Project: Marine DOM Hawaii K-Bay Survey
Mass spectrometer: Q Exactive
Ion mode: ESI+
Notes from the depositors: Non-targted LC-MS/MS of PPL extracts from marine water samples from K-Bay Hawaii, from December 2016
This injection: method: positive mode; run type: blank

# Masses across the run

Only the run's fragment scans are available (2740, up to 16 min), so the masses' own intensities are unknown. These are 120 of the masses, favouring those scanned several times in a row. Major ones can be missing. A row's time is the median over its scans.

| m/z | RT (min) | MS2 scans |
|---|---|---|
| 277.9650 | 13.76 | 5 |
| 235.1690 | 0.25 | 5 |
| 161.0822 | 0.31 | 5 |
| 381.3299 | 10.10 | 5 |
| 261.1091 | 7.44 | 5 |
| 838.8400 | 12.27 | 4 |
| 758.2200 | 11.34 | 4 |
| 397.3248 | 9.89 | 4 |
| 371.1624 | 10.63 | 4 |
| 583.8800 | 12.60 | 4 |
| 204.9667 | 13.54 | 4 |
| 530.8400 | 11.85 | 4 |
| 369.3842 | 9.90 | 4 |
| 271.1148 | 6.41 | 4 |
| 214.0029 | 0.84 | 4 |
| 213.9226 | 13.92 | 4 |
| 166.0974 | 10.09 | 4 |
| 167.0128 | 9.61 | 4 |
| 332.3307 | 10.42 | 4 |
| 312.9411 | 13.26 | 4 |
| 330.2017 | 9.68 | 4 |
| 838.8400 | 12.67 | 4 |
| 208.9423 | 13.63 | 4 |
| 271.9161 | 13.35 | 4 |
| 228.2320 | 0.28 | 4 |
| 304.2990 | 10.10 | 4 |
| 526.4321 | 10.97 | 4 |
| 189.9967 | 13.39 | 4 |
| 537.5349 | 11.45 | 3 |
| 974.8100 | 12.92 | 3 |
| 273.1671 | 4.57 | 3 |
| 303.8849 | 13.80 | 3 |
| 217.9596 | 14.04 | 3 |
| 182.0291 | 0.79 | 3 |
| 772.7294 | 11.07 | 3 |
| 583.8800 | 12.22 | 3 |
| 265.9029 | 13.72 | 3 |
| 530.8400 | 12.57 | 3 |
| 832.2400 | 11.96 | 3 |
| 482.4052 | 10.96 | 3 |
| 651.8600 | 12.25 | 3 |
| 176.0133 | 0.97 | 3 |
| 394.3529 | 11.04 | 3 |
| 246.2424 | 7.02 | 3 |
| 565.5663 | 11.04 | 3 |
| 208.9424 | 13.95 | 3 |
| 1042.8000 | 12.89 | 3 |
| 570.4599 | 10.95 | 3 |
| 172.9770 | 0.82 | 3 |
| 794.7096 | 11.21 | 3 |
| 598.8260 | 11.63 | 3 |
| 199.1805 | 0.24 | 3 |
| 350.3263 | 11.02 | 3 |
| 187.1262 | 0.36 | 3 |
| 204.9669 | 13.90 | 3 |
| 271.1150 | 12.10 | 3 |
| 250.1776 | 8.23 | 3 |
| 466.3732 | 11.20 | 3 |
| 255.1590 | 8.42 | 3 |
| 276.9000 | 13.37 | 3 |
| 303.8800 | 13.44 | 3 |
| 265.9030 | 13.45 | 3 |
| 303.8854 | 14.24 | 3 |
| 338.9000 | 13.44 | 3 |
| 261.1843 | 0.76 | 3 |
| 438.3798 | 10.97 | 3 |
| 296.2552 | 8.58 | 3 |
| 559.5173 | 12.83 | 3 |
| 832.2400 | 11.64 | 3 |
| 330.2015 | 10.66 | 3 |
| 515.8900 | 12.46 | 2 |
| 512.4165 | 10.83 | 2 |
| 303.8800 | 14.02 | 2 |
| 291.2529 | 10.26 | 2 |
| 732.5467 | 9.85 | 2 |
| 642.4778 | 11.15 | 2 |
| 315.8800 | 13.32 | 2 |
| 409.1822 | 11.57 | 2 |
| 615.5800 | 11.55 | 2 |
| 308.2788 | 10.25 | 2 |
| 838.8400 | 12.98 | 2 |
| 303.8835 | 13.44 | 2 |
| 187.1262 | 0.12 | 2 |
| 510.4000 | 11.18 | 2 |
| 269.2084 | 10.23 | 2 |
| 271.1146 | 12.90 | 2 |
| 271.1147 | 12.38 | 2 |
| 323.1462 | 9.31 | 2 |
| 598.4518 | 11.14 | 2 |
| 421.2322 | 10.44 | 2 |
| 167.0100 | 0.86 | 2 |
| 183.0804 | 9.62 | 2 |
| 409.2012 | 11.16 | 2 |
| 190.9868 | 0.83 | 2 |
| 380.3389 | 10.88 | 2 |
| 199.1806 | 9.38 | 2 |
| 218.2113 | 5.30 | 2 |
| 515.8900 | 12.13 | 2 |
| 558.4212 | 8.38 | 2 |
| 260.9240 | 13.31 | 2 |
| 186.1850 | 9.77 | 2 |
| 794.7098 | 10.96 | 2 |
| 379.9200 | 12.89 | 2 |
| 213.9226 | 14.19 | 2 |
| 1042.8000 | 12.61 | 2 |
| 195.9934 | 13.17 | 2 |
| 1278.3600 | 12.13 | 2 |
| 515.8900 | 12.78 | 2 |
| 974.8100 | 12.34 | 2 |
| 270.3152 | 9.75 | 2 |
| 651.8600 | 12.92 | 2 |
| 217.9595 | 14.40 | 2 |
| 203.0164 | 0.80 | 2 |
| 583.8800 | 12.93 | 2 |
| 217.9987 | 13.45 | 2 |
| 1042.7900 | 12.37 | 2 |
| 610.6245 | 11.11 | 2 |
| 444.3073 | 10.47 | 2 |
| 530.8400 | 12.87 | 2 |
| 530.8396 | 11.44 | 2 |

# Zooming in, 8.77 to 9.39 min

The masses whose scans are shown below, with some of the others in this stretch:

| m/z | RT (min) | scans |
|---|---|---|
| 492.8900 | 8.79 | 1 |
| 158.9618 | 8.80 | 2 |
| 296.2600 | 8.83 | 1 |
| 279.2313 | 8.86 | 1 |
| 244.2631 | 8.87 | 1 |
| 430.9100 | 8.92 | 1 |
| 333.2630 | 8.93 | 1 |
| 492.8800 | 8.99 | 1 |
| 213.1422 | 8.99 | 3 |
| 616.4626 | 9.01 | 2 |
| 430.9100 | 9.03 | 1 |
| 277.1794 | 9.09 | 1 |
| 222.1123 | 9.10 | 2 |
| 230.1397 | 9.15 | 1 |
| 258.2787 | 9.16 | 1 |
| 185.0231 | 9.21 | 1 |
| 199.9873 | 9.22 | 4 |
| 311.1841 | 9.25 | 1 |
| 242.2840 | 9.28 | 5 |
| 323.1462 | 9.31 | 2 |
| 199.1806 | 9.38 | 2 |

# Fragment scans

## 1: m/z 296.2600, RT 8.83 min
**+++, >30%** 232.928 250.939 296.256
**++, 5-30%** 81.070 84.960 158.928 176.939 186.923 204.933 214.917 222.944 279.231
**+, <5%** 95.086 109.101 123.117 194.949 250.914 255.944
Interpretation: Tentative composition C18H34NO2+. The call may need more than this one scan. Some main peaks are unassigned, so the spectrum may be mixed.

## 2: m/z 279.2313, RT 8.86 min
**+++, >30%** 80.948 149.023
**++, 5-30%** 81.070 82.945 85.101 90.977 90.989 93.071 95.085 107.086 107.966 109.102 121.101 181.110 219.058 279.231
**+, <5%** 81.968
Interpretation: Composition C18H31O2+; not identified further. Some main peaks are unassigned, so the spectrum may be mixed.

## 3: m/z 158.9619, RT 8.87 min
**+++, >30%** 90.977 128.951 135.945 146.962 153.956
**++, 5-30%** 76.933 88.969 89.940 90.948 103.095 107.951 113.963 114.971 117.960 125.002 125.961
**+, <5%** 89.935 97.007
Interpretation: Reads as salt cluster ion.

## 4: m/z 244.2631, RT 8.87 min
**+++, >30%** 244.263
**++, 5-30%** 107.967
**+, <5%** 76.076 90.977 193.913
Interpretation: Composition C15H34NO+; not identified further. A better scan would help confirm this.

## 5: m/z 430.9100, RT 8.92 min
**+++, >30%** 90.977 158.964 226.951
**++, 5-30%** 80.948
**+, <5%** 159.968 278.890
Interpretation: Reads as salt cluster ion.

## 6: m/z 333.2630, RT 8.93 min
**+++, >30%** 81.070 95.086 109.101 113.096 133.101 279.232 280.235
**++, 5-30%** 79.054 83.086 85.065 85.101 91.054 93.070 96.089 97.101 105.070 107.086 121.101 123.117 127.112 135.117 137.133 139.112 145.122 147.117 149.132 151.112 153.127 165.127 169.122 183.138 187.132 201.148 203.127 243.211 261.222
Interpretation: Likely formula C18H36O5 ([M+H]+, ion C18H37O5+). Class: Fatty Acyls.
Peaks: 279.232: C18H31O2+ | 261.222: C18H29O+ | 243.211: C18H27+ | 203.127: C10H19O4+ | 201.148: C11H21O3+ | 187.132: C10H19O3+ | 183.138: C11H19O2+ | 169.122: C10H17O2+ | 165.127: C11H17O+ | 153.127: C10H17O+ | 151.112: C10H15O+ | 149.132: C11H17+ | 147.117: C11H15+ | 145.122: C8H17O2+ | 139.112: C9H15O+ | 137.133: C10H17+ | 135.117: C10H15+ | 133.101: C10H13+ | 127.112: C8H15O+ | 123.117: C9H15+ | 121.101: C9H13+ | 113.096: C7H13O+ | 109.101: C8H13+ | 107.086: C8H11+ | 105.070: C8H9+ | 97.101: C7H13+ | 95.086: C7H11+ | 93.070: C7H9+ | 91.054: C7H7+ | 85.101: C6H13+ | 85.065: C5H9O+ | 83.086: C6H11+ | 81.070: C6H9+ | 79.054: C6H7+
Possible structures for C18H36O5 [M+H]+ (probability): 9,11,12-trihydroxyoctadecanoic acid, CCCCCCC(O)C(O)CC(O)CCCCCCCC(=O)O 9% | 10,11,12-trihydroxyoctadecanoic acid, CCCCCCC(O)C(O)C(O)CCCCCCCCC(=O)O 6% | 9,10,12-trihydroxyoctadecanoic acid, CCCCCCC(O)CC(O)C(O)CCCCCCCC(=O)O 5% | something else 80%

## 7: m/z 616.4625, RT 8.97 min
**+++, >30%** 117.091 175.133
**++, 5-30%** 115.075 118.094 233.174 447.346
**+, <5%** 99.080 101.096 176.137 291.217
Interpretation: PPG (10), CC(O)COC(C)COC(C)COC(C)COC(C)COC(C)COC(C)COC(C)COC(C)COC(C)CO or a close isomer (C30H62O11, [M+NH4]+). Class: Organooxygen compounds.
Peaks: 233.174: C12H25O4+ | 175.133: C9H19O3+ | 117.091: C6H13O2+ | 115.075: C6H11O2+
Possible structures for C30H62O11 [M+NH4]+ (probability): PPG (10), CC(O)COC(C)COC(C)COC(C)COC(C)COC(C)COC(C)COC(C)COC(C)COC(C)CO 47% | CC(O)COC(C)COC(C)COC(C)COC(C)COCC(C)OCC(C)OCC(C)OCC(C)OCC(C)O 10% | something else 43%

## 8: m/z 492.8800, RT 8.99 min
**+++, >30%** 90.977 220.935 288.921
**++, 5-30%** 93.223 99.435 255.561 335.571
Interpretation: Reads as inorganic or metal-containing ion.

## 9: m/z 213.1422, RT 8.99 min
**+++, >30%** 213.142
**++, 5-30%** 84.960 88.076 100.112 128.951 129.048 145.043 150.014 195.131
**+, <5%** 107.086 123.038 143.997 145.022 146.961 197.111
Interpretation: Losses from the precursor: H2O to 195.131.

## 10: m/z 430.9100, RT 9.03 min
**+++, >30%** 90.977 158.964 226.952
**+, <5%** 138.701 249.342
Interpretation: Reads as salt cluster ion.

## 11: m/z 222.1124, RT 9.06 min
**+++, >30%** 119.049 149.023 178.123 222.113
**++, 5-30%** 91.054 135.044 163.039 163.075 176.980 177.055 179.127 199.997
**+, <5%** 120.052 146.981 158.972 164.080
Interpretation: Tentative composition C12H16NO3+.
Peaks: 222.113: precursor | 178.123: C11H16NO+ | 177.055: C10H9O3+ | 163.075: C10H11O2+ | 163.039: C9H7O3+ | 149.023: C8H5O3+ | 135.044: C8H7O2+ | 119.049: C8H7O+ | 91.054: C7H7+

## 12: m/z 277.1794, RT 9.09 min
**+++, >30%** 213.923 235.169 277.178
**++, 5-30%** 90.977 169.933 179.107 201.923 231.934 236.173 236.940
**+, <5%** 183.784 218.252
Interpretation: Composition C17H25O3+; not identified further. A better scan would help confirm this.

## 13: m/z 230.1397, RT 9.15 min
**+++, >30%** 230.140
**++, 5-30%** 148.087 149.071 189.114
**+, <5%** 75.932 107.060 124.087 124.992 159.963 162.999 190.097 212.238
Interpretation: Tentative composition C12H16N5+. Class: Diazines.
Peaks: 230.140: precursor | 189.114: C10H13N4+ | 148.087: C8H10N3+ | 124.087: C6H10N3+ | 107.060: C6H7N2+

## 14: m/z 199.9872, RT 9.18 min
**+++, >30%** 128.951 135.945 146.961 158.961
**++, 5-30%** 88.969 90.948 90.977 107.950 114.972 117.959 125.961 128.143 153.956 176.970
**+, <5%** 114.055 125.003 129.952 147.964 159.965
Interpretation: Reads as inorganic or metal-containing ion.

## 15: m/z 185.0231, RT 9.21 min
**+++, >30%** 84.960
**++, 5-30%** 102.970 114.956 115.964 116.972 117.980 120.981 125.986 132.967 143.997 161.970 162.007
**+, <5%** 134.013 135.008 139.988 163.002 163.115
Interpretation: Reads as inorganic or metal-containing ion.

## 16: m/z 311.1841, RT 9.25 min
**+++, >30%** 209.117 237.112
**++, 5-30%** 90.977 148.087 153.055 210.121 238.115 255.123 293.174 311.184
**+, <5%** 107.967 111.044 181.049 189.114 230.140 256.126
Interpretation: Likely formula C17H26O5 ([M+H]+, ion C17H27O5+).
Peaks: 311.184: precursor | 293.174: C17H25O4+ | 255.123: C13H19O5+ | 237.112: C13H17O4+ | 209.117: C12H17O3+ | 153.055: C8H9O3+

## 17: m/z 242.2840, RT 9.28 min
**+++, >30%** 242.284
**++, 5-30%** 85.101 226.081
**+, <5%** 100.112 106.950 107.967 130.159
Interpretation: Composition C16H36N+; not identified further. Class: Organonitrogen compounds.
Peaks: 242.284: precursor | 130.159: C8H20N+ | 100.112: C6H14N+ | 85.101: C6H13+

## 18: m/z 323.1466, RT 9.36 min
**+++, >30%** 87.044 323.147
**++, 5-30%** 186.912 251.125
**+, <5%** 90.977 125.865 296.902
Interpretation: Composition C15H24NaO6+; not identified further. A better scan would help confirm this.
Peaks: 323.147: precursor | 251.125: C12H20NaO4+ | 87.044: C4H7O2+

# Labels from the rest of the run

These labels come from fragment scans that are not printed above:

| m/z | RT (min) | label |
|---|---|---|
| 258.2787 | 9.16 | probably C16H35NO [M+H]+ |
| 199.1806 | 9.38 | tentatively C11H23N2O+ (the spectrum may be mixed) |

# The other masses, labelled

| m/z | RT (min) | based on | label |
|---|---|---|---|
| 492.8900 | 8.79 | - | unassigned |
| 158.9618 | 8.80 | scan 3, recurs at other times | probably a salt cluster ion (perhaps background, or a peak's tail) |
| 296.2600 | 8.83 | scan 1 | tentatively C18H34NO2+ (the spectrum may be mixed) |
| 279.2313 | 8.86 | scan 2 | probably C18H31O2+ (the spectrum may be mixed) |
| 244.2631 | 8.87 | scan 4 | probably C15H34NO+ |
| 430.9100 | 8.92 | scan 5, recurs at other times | probably a salt cluster ion (perhaps background, or a peak's tail) |
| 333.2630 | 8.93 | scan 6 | probably C18H36O5 [M+H]+ |
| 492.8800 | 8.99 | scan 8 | probably an inorganic or metal-containing ion |
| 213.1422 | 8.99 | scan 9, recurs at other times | unassigned (perhaps background, or a peak's tail) |
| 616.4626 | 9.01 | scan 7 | PPG (10) or an isomer, C30H62O11 [M+NH4]+, usually a lab contaminant |
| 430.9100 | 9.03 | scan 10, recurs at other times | probably a salt cluster ion (perhaps background, or a peak's tail) |
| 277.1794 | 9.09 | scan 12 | probably C17H25O3+ |
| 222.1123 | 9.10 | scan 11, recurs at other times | tentatively C12H16NO3+ (perhaps background, or a peak's tail) |
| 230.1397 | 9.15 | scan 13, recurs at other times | tentatively C12H16N5+ (perhaps background, or a peak's tail) |
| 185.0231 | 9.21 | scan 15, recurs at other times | probably an inorganic or metal-containing ion (perhaps background, or a peak's tail) |
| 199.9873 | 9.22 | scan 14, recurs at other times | probably an inorganic or metal-containing ion (perhaps background, or a peak's tail) |
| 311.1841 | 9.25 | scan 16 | probably C17H26O5 [M+H]+ |
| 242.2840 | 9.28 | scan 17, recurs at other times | C16H36N+ (perhaps background, or a peak's tail) |
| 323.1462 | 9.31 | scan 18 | probably C15H24NaO6+ |